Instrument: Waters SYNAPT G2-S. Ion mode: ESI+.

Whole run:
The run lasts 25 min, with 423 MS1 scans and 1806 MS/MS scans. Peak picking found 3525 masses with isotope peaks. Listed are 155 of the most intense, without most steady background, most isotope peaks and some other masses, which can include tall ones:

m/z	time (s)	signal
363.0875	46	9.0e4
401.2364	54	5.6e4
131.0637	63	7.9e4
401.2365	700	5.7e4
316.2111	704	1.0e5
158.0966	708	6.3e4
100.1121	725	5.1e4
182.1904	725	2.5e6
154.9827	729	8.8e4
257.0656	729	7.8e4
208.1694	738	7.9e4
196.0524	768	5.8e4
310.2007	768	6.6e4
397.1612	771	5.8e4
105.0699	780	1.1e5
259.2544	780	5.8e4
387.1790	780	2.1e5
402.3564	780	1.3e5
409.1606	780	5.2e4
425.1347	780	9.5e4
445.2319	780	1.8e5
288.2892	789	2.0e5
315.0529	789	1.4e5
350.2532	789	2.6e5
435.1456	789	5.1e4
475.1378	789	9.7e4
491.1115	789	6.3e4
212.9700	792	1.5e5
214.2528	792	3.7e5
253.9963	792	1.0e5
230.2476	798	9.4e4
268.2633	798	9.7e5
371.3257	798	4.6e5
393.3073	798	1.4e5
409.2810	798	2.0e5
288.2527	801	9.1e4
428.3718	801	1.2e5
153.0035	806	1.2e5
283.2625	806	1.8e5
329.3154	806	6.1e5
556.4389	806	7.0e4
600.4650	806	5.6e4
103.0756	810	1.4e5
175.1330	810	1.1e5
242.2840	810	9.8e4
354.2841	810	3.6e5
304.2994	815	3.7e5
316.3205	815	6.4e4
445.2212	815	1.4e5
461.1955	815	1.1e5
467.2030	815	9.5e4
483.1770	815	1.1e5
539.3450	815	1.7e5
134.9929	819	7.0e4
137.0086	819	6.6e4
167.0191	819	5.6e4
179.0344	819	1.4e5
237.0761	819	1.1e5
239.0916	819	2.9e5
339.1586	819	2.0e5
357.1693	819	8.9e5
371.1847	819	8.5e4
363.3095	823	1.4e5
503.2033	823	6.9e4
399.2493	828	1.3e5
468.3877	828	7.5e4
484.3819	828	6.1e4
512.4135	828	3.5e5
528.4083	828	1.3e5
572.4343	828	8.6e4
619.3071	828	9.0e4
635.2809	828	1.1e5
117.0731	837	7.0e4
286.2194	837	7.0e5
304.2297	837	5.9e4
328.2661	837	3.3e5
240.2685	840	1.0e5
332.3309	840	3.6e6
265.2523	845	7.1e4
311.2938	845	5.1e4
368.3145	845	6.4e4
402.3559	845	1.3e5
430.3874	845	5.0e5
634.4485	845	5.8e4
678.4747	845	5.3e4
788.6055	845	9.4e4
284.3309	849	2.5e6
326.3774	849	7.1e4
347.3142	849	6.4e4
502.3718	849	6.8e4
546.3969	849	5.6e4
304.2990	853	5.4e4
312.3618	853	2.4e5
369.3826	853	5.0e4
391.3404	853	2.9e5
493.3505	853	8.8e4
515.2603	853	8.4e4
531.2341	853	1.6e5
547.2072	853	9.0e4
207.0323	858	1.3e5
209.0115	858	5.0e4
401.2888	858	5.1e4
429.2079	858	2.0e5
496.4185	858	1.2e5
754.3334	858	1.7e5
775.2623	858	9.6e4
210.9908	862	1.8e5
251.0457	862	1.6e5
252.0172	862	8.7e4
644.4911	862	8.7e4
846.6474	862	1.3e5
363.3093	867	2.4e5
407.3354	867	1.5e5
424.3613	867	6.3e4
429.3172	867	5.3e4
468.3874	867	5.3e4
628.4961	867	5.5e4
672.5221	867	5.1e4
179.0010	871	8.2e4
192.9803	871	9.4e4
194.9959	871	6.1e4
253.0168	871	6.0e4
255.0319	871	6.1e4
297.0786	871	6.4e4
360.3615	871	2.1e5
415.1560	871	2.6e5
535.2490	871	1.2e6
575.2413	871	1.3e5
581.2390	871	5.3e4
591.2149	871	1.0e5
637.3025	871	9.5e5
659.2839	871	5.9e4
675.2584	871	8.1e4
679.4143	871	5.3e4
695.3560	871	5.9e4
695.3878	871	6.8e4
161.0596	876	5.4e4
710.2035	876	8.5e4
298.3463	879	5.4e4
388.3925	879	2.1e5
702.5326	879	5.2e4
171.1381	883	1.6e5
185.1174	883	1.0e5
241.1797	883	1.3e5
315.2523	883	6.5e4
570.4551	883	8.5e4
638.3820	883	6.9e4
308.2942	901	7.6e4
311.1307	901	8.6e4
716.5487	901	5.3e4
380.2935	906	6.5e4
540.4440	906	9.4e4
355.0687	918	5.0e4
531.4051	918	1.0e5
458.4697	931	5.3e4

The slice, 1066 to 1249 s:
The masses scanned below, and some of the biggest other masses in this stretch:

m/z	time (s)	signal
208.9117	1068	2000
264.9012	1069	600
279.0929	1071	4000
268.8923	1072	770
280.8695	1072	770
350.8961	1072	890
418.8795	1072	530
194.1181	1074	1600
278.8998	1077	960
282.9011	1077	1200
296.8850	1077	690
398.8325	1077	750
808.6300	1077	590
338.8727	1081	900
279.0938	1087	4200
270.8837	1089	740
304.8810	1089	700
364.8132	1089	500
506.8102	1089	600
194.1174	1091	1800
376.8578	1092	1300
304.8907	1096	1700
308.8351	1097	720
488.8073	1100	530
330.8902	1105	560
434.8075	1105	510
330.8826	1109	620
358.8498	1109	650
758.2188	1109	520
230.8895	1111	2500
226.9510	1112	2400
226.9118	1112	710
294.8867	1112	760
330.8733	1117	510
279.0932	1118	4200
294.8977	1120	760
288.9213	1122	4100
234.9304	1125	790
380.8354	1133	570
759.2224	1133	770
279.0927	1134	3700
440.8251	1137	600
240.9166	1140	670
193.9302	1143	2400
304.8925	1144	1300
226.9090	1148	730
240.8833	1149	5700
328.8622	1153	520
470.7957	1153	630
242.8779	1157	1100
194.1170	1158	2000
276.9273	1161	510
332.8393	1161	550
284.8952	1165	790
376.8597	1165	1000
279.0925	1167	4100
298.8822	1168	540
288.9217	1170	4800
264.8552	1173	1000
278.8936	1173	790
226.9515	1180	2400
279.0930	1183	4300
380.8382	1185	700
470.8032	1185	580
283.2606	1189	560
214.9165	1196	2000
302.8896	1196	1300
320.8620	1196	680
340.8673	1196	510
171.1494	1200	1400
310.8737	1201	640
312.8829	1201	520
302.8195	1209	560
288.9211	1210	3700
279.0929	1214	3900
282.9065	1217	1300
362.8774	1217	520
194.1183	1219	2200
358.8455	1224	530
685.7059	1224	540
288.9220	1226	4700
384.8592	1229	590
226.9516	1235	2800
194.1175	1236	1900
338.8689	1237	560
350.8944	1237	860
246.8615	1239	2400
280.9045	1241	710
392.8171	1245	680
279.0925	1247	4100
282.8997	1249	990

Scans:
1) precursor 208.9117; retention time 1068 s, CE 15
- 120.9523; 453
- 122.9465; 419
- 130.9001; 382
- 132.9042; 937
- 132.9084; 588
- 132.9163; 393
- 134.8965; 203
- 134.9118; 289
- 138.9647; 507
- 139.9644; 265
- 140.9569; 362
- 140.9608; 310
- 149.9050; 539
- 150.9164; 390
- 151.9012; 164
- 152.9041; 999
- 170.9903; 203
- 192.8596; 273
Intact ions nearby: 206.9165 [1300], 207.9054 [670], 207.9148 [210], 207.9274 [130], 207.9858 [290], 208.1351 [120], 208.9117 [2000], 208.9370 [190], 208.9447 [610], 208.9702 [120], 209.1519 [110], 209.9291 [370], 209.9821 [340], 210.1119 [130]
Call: Formula: undetermined. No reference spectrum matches. The spectrum may be mixed.

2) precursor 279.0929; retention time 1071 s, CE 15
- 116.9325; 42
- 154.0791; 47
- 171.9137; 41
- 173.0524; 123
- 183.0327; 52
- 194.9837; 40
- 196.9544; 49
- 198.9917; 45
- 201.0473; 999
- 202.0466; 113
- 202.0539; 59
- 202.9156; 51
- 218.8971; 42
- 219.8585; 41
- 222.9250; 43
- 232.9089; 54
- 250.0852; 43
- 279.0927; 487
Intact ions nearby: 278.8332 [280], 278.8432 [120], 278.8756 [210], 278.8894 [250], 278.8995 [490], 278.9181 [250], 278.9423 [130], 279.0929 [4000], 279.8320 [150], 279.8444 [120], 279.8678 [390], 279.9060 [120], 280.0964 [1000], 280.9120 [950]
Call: Tentatively Triphenylphosphine oxide, O=P(c1ccccc1)(c1ccccc1)c1ccccc1 (C18H15OP, [M+H]+). Class: Benzene and substituted derivatives.
Possible structures for C18H15OP [M+H]+ (probability):
  Triphenylphosphine oxide, O=P(c1ccccc1)(c1ccccc1)c1ccccc1: 0.62
  other: 0.38
Fragment ions:
  201.0473 C12H10OP+ (loss of C6H6)
  279.0927 C18H16OP+ (precursor)

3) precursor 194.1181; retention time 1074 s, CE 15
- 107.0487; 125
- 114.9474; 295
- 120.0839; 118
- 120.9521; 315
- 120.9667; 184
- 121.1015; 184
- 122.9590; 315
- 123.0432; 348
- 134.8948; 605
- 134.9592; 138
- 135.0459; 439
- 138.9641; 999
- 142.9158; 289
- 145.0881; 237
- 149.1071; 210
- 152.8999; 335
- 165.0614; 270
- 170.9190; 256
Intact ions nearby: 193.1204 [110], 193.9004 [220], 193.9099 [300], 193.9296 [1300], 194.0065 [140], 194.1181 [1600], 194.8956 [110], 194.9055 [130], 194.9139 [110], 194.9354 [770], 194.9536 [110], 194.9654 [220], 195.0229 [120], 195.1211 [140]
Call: Ion formula probably C11H16NO2+. The call may need more than this one scan. Much of the strong signal is not assigned to this ion. The spectrum may be mixed.

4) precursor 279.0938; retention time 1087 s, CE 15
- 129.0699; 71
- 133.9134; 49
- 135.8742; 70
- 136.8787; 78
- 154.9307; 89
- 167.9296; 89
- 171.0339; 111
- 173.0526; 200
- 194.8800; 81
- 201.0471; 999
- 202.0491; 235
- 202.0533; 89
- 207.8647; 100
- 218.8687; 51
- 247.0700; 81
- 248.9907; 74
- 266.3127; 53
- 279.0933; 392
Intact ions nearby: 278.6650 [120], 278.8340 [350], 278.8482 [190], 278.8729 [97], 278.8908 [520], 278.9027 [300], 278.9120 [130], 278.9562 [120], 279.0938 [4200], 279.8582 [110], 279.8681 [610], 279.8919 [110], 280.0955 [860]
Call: Tentatively Triphenylphosphine oxide, O=P(c1ccccc1)(c1ccccc1)c1ccccc1 (C18H15OP, [M+H]+). Class: Benzene and substituted derivatives.
Possible structures for C18H15OP [M+H]+ (probability):
  Triphenylphosphine oxide, O=P(c1ccccc1)(c1ccccc1)c1ccccc1: 0.62
  other: 0.38
Fragment ions:
  201.0471 C12H10OP+ (loss of C6H6)
  279.0933 C18H16OP+ (precursor)

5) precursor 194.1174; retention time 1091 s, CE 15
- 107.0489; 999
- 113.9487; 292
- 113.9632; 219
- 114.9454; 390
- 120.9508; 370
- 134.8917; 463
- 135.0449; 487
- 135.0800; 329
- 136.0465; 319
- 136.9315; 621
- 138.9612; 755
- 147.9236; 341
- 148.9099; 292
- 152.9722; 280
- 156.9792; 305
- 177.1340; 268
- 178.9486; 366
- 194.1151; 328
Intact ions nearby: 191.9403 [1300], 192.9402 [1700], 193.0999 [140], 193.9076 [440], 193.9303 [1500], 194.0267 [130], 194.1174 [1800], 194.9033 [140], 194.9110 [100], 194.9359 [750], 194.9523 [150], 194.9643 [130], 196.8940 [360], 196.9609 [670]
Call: Ion formula probably C11H16NO2+. Much of the strong signal is not assigned to this ion. The spectrum may be mixed.

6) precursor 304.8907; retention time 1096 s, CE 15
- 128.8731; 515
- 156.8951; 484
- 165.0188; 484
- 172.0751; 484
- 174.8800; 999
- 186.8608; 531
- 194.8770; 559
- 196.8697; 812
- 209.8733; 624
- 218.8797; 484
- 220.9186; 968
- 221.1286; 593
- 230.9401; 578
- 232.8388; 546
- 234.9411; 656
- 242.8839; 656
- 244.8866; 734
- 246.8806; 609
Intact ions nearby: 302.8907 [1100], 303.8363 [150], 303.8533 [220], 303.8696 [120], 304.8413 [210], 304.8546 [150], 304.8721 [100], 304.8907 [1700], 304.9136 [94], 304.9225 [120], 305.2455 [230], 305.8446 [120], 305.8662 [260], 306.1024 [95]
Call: Formula: undetermined. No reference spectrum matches.

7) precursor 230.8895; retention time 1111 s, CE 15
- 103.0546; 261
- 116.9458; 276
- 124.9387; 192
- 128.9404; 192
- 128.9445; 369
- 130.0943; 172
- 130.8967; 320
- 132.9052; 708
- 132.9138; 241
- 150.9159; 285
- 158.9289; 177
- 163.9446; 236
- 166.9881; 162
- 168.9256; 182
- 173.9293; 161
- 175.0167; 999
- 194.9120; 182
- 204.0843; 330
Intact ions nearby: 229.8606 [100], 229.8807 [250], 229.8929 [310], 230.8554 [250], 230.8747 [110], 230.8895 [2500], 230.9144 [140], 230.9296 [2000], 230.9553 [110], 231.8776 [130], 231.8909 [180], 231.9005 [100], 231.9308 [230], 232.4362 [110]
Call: Formula: undetermined. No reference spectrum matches. The spectrum may be mixed.

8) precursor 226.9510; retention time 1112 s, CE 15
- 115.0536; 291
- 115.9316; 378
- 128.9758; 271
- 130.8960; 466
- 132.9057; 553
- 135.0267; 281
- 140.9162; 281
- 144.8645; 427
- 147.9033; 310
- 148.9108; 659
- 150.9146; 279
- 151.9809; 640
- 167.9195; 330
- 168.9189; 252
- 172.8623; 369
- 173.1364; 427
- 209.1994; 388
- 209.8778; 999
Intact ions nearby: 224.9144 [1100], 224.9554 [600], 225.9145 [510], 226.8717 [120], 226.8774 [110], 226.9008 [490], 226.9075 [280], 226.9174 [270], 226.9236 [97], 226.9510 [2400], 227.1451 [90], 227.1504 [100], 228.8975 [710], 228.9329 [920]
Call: Neutral losses: H3PO4 to 128.9758. Formula: undetermined. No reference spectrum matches.

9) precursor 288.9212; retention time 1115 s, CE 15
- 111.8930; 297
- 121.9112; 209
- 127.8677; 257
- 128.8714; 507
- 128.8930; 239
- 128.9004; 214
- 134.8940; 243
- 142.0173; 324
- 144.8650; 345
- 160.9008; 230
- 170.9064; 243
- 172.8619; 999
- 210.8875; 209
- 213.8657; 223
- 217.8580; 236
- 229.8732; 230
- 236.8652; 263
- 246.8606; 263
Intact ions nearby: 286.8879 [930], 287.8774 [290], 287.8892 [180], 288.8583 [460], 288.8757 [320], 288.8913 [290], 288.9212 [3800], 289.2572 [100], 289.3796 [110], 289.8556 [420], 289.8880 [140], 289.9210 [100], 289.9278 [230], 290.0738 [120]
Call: Formula: undetermined. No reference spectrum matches.

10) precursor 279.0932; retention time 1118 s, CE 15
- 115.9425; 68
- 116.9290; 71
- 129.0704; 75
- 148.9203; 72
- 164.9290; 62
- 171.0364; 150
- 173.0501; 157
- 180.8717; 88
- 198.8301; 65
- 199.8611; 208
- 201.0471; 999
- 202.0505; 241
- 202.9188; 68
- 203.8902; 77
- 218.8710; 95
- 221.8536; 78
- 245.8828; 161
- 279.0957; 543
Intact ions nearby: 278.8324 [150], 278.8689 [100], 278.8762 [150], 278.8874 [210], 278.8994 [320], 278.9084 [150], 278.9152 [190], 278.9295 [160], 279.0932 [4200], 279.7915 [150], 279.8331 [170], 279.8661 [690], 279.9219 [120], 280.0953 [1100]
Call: Tentatively Triphenylphosphine oxide, O=P(c1ccccc1)(c1ccccc1)c1ccccc1 (C18H15OP, [M+H]+). Class: Benzene and substituted derivatives.
Possible structures for C18H15OP [M+H]+ (probability):
  Triphenylphosphine oxide, O=P(c1ccccc1)(c1ccccc1)c1ccccc1: 0.62
  other: 0.38
Fragment ions:
  201.0471 C12H10OP+ (loss of C6H6)
  279.0957 C18H16OP+ (precursor)

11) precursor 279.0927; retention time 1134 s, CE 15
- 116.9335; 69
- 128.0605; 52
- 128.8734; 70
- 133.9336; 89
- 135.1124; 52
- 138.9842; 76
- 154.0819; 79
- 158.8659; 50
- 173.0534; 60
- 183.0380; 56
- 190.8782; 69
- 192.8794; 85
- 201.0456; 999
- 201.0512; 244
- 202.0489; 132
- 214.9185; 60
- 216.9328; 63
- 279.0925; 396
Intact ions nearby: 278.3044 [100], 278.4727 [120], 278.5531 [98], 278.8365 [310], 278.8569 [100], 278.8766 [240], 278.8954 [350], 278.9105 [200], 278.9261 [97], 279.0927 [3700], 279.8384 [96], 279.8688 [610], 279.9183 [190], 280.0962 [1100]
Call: Tentatively Triphenylphosphine oxide, O=P(c1ccccc1)(c1ccccc1)c1ccccc1 (C18H15OP, [M+H]+). Class: Benzene and substituted derivatives.
Possible structures for C18H15OP [M+H]+ (probability):
  Triphenylphosphine oxide, O=P(c1ccccc1)(c1ccccc1)c1ccccc1: 0.62
  2-diphenylphosphanylphenol, Oc1ccccc1P(c1ccccc1)c1ccccc1: 0.04
  other: 0.34
Fragment ions:
  201.0456 C12H10OP+ (loss of C6H6)
  279.0925 C18H16OP+ (precursor)

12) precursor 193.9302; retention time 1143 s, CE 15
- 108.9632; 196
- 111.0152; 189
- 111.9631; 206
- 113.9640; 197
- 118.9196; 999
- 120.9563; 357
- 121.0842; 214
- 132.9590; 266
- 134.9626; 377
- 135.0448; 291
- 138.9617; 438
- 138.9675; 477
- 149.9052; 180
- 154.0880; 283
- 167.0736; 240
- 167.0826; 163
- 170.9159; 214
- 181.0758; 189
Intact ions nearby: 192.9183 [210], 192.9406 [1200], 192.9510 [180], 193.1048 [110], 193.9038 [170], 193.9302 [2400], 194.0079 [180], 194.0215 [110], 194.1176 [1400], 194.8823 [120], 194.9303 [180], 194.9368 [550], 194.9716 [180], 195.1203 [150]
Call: Formula: undetermined. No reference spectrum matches. The spectrum may be mixed.

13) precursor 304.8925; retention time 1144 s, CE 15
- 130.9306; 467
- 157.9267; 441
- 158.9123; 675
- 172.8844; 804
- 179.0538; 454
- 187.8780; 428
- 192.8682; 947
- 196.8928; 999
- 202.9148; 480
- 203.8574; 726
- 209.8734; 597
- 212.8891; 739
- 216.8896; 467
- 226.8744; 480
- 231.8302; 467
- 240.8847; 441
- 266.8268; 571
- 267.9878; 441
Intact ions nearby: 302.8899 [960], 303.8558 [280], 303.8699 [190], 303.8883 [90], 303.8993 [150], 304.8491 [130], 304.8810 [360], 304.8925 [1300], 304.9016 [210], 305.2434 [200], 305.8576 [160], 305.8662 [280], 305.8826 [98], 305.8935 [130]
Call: Formula: undetermined. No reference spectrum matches. The spectrum may be mixed.

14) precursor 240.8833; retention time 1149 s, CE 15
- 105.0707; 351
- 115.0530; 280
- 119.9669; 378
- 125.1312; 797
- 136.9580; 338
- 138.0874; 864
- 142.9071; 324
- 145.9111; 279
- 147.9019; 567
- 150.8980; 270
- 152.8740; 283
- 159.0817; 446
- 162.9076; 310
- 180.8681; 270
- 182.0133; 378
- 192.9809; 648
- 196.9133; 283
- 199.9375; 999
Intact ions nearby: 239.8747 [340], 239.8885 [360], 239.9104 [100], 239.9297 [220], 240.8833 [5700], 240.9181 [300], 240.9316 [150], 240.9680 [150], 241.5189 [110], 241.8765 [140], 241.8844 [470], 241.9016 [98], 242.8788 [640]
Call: Neutral losses: H3PO4 to 142.9071. Formula: undetermined. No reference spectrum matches.

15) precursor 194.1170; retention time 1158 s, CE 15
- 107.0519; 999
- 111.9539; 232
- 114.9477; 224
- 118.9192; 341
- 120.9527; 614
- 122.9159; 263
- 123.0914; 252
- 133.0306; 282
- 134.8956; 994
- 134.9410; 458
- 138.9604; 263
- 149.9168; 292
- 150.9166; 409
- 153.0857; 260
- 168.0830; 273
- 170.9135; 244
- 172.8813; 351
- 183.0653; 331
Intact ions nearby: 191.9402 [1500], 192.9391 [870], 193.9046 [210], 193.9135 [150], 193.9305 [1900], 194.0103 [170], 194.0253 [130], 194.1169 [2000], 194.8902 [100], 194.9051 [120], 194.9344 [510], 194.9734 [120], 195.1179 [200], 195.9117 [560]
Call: Ion formula probably C11H16NO2+. Much of the strong signal is not assigned to this ion. The spectrum may be mixed.

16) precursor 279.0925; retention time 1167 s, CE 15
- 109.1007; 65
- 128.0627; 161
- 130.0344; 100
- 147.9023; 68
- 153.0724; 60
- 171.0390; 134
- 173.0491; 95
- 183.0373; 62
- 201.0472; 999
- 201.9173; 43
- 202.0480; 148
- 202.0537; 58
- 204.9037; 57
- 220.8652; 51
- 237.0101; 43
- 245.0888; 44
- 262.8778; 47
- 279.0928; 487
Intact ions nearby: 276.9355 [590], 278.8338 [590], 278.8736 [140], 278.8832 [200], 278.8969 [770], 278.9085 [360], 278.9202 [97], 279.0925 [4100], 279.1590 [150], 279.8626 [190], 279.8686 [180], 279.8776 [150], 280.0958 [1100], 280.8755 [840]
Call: Tentatively Triphenylphosphine oxide, O=P(c1ccccc1)(c1ccccc1)c1ccccc1 (C18H15OP, [M+H]+). Class: Benzene and substituted derivatives.
Possible structures for C18H15OP [M+H]+ (probability):
  Triphenylphosphine oxide, O=P(c1ccccc1)(c1ccccc1)c1ccccc1: 0.62
  other: 0.38
Fragment ions:
  201.0472 C12H10OP+ (loss of C6H6)
  279.0928 C18H16OP+ (precursor)

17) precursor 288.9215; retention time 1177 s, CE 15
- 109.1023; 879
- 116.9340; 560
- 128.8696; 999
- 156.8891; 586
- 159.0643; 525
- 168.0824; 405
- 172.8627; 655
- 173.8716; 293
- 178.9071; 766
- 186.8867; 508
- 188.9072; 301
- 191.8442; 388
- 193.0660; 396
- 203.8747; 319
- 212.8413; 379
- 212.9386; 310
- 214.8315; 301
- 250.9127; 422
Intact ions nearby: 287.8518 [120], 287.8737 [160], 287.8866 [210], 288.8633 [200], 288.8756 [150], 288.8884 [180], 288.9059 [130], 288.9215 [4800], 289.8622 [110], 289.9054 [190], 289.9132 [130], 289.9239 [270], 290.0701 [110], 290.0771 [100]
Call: Formula: undetermined. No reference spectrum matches.

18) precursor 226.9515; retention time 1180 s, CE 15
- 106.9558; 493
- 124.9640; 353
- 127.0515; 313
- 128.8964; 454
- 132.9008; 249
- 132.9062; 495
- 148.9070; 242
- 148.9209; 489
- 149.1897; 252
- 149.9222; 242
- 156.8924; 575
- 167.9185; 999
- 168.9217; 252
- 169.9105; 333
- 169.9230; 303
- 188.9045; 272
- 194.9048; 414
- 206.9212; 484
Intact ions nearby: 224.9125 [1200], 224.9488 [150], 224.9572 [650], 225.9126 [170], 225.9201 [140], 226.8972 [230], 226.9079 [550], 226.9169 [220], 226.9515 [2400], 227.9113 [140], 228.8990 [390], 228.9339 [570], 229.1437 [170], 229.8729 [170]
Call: Reads as salt cluster ion. This scan alone may not settle the call.

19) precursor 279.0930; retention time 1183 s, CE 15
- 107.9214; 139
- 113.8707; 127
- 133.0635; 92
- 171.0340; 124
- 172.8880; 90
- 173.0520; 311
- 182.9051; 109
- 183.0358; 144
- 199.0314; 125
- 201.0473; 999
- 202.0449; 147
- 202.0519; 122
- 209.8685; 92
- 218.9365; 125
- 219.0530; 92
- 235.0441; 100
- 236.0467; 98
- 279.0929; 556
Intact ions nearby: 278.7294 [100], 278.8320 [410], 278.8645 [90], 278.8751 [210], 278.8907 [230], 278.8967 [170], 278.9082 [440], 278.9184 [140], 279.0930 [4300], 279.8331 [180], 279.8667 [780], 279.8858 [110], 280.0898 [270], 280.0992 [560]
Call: Tentatively Triphenylphosphine oxide, O=P(c1ccccc1)(c1ccccc1)c1ccccc1 (C18H15OP, [M+H]+). Class: Benzene and substituted derivatives.
Possible structures for C18H15OP [M+H]+ (probability):
  Triphenylphosphine oxide, O=P(c1ccccc1)(c1ccccc1)c1ccccc1: 0.62
  other: 0.38
Fragment ions:
  199.0314 C12H8OP+ (loss of C6H8)
  201.0473 C12H10OP+ (loss of C6H6)
  279.0929 C18H16OP+ (precursor)

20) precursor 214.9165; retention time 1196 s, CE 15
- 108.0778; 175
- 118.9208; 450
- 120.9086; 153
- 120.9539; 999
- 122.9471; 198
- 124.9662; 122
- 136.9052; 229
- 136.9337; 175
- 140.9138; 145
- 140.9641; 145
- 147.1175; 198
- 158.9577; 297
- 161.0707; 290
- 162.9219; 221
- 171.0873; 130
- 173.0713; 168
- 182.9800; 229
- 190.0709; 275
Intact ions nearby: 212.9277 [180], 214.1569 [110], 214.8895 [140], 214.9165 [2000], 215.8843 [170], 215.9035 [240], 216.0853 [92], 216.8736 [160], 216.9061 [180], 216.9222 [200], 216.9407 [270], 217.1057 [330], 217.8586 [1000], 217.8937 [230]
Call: Formula: undetermined. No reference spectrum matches.

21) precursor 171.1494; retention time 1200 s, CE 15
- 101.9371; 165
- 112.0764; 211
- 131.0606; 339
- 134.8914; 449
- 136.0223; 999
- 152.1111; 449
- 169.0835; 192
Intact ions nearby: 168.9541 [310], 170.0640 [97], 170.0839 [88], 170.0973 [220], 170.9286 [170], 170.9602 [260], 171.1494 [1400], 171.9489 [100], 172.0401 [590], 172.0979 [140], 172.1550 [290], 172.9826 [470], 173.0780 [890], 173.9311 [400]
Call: Neutral losses: C3H9N to 112.0764. Formula: undetermined. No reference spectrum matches.

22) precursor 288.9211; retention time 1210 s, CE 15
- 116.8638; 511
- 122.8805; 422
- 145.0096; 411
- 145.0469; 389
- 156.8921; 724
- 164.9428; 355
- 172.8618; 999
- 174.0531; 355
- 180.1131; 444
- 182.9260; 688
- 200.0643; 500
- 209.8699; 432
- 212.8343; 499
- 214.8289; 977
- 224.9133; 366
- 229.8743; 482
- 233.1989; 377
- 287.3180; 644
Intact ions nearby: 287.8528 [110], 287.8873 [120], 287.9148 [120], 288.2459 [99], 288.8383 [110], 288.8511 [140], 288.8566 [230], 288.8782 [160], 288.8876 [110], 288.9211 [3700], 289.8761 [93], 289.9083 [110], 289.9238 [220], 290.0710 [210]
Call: Formula: undetermined. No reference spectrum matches.

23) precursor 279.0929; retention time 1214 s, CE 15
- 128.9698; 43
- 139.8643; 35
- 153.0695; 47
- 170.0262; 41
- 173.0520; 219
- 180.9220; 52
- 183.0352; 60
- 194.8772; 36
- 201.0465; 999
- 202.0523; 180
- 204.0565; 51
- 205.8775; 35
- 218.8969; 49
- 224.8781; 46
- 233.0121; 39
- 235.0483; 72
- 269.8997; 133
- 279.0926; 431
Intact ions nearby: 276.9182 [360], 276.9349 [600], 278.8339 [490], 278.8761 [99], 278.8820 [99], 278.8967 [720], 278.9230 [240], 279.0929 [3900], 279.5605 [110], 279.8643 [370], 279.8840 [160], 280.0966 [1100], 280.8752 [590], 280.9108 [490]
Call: Tentatively Triphenylphosphine oxide, O=P(c1ccccc1)(c1ccccc1)c1ccccc1 (C18H15OP, [M+H]+). Class: Benzene and substituted derivatives.
Possible structures for C18H15OP [M+H]+ (probability):
  Triphenylphosphine oxide, O=P(c1ccccc1)(c1ccccc1)c1ccccc1: 0.62
  other: 0.38
Fragment ions:
  201.0465 C12H10OP+ (loss of C6H6)
  279.0926 C18H16OP+ (precursor)

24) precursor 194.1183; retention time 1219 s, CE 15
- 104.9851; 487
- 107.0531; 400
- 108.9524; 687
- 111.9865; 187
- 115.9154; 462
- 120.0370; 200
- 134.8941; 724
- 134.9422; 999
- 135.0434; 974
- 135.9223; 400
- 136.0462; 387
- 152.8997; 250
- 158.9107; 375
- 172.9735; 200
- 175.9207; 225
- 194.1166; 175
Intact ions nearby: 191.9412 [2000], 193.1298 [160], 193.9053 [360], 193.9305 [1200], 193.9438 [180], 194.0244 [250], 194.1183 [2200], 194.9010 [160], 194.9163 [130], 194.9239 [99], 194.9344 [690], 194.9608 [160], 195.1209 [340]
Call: Ion formula probably C11H16NO2+. The call may need more than this one scan. Much of the strong signal is not assigned to this ion. The spectrum may be mixed.

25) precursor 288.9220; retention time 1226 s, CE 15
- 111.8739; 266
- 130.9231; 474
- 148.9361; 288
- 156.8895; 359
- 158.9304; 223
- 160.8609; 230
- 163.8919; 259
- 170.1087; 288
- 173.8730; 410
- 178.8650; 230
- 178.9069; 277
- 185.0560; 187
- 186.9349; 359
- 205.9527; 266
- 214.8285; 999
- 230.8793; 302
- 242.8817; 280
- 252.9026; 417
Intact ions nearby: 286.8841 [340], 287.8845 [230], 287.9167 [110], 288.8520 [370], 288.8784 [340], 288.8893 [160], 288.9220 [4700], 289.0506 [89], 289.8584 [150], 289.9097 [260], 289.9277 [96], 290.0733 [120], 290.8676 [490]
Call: Neutral losses: 2 H2O to 252.9026, C2H6O to 242.8817. Formula: undetermined. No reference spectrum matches.

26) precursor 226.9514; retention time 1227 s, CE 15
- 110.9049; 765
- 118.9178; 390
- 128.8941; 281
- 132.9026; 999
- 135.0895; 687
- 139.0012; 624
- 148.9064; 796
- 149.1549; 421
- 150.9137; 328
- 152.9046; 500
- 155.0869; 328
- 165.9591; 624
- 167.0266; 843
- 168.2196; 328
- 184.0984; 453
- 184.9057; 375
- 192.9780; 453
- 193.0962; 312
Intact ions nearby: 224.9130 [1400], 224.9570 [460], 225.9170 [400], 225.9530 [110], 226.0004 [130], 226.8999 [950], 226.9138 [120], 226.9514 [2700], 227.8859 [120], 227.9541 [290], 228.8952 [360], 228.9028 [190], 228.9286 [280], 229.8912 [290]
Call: Neutral losses: C3H6 to 184.9057, C6H6 to 148.9064. Formula: undetermined. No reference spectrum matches.

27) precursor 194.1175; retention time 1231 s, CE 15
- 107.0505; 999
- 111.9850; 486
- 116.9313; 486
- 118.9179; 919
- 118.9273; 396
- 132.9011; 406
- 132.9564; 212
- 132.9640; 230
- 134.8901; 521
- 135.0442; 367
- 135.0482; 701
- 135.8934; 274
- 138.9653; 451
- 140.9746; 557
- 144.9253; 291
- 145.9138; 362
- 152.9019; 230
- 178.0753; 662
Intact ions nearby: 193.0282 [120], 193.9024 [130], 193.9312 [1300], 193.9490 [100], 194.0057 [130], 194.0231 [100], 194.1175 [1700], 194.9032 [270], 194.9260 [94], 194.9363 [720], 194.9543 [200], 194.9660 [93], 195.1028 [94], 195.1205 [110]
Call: Ion formula probably C11H16NO2+. Much of the strong signal is not assigned to this ion. The spectrum may be mixed.

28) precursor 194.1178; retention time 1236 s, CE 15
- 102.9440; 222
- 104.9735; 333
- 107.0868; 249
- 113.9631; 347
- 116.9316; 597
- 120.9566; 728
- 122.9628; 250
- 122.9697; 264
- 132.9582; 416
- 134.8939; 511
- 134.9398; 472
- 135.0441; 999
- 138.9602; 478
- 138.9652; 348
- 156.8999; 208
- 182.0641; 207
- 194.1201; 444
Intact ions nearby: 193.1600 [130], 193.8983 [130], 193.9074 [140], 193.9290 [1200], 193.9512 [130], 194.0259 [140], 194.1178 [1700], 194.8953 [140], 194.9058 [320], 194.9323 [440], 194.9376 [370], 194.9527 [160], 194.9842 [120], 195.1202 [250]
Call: Ion formula probably C11H16NO2+. This scan alone may not settle the call. Much of the strong signal is not assigned to this ion. The spectrum may be mixed.

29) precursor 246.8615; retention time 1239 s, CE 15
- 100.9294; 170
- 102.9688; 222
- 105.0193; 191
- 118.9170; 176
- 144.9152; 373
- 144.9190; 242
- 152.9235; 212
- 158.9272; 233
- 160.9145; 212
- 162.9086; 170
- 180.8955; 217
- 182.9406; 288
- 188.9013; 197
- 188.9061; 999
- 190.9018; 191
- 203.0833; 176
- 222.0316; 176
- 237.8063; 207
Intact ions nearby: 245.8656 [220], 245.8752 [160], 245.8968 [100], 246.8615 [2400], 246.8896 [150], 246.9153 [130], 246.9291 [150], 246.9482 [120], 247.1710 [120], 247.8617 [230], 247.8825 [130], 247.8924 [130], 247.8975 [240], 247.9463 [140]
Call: Formula: undetermined. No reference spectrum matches.

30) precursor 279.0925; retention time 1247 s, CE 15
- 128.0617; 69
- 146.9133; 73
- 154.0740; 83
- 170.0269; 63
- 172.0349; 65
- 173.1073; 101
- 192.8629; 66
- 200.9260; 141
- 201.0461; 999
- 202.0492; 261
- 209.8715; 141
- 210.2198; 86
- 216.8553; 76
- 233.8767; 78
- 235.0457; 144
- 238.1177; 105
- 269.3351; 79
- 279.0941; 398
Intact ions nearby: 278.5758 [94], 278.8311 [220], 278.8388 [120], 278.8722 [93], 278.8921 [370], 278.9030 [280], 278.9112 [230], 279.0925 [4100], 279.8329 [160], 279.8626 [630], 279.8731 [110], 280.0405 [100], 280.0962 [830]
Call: Tentatively Triphenylphosphine oxide, O=P(c1ccccc1)(c1ccccc1)c1ccccc1 (C18H15OP, [M+H]+). Class: Benzene and substituted derivatives.
Possible structures for C18H15OP [M+H]+ (probability):
  Triphenylphosphine oxide, O=P(c1ccccc1)(c1ccccc1)c1ccccc1: 0.62
  4-diphenylphosphanylphenol, Oc1ccc(P(c2ccccc2)c2ccccc2)cc1: 0.04
  other: 0.34
Fragment ions:
  201.0461 C12H10OP+ (loss of C6H6)
  279.0941 C18H16OP+ (precursor)

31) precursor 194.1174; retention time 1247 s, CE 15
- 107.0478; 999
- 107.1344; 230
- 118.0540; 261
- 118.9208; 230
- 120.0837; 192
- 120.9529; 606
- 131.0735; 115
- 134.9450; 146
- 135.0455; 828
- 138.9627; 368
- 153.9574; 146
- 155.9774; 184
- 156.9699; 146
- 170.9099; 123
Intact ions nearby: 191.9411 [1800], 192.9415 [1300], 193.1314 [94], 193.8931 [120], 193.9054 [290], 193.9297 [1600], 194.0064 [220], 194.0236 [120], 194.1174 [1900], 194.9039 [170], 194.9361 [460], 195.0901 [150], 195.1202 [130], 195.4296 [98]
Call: Ion formula probably C11H16NO2+. Much of the strong signal is not assigned to this ion. The spectrum may be mixed.

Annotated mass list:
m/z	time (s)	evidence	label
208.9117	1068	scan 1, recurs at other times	unassigned (perhaps background, or a peak's tail)
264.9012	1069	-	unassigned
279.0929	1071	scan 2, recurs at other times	tentatively Triphenylphosphine oxide, C18H15OP [M+H]+, usually a lab contaminant (perhaps background, or a peak's tail)
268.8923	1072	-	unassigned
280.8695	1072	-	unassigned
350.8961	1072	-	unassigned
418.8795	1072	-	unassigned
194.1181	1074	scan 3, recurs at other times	tentatively C11H16NO2+ (the spectrum may be mixed) (perhaps background, or a peak's tail)
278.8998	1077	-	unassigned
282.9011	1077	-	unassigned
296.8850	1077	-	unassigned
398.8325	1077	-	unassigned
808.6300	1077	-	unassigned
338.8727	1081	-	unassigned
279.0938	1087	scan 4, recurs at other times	tentatively Triphenylphosphine oxide, C18H15OP [M+H]+, usually a lab contaminant (perhaps background, or a peak's tail)
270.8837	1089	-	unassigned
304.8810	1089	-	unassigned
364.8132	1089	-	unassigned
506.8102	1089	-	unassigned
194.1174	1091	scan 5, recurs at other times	tentatively C11H16NO2+ (the spectrum may be mixed) (perhaps background, or a peak's tail)
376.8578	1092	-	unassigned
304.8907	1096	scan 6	unassigned
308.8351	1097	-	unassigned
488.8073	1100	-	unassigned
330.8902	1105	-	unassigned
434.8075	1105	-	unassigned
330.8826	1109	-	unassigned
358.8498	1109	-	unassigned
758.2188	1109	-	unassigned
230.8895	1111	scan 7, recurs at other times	unassigned (perhaps background, or a peak's tail)
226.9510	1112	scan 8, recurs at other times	unassigned (perhaps background, or a peak's tail)
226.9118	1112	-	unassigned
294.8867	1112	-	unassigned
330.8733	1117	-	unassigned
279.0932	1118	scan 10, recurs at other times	tentatively Triphenylphosphine oxide, C18H15OP [M+H]+, usually a lab contaminant (perhaps background, or a peak's tail)
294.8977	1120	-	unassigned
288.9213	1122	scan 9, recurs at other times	unassigned (perhaps background, or a peak's tail)
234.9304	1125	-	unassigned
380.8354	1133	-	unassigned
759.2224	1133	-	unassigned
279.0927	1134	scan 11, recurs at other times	tentatively Triphenylphosphine oxide, C18H15OP [M+H]+, usually a lab contaminant (perhaps background, or a peak's tail)
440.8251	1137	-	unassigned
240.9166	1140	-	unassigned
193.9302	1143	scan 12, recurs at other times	unassigned (perhaps background, or a peak's tail)
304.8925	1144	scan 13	unassigned
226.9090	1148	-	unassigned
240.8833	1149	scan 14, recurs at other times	unassigned (perhaps background, or a peak's tail)
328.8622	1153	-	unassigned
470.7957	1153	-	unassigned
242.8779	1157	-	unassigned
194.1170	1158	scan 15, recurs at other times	tentatively C11H16NO2+ (the spectrum may be mixed) (perhaps background, or a peak's tail)
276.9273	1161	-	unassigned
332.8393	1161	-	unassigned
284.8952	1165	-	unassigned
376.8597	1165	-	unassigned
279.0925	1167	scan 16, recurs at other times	tentatively Triphenylphosphine oxide, C18H15OP [M+H]+, usually a lab contaminant (perhaps background, or a peak's tail)
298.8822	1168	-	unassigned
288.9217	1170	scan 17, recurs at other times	unassigned (perhaps background, or a peak's tail)
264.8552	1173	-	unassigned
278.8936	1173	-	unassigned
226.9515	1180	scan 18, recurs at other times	probably a salt cluster ion (perhaps background, or a peak's tail)
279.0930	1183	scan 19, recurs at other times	tentatively Triphenylphosphine oxide, C18H15OP [M+H]+, usually a lab contaminant (perhaps background, or a peak's tail)
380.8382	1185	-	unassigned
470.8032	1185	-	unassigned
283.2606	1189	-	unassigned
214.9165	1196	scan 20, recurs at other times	unassigned (perhaps background, or a peak's tail)
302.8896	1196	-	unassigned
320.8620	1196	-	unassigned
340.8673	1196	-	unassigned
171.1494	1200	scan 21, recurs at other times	unassigned (perhaps background, or a peak's tail)
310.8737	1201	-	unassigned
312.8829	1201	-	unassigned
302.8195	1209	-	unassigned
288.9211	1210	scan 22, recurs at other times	unassigned (perhaps background, or a peak's tail)
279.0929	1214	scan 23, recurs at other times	tentatively Triphenylphosphine oxide, C18H15OP [M+H]+, usually a lab contaminant (perhaps background, or a peak's tail)
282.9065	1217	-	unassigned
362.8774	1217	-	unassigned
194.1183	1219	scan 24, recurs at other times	tentatively C11H16NO2+ (the spectrum may be mixed) (perhaps background, or a peak's tail)
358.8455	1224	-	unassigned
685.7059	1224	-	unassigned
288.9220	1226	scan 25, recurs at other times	unassigned (perhaps background, or a peak's tail)
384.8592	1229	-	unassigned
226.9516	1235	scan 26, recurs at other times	unassigned (perhaps background, or a peak's tail)
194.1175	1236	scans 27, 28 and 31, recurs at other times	tentatively C11H16NO2+ (the spectrum may be mixed) (perhaps background, or a peak's tail)
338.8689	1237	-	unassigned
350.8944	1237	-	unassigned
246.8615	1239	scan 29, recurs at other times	unassigned (perhaps background, or a peak's tail)
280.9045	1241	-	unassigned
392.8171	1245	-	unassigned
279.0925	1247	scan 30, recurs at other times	tentatively Triphenylphosphine oxide, C18H15OP [M+H]+, usually a lab contaminant (perhaps background, or a peak's tail)
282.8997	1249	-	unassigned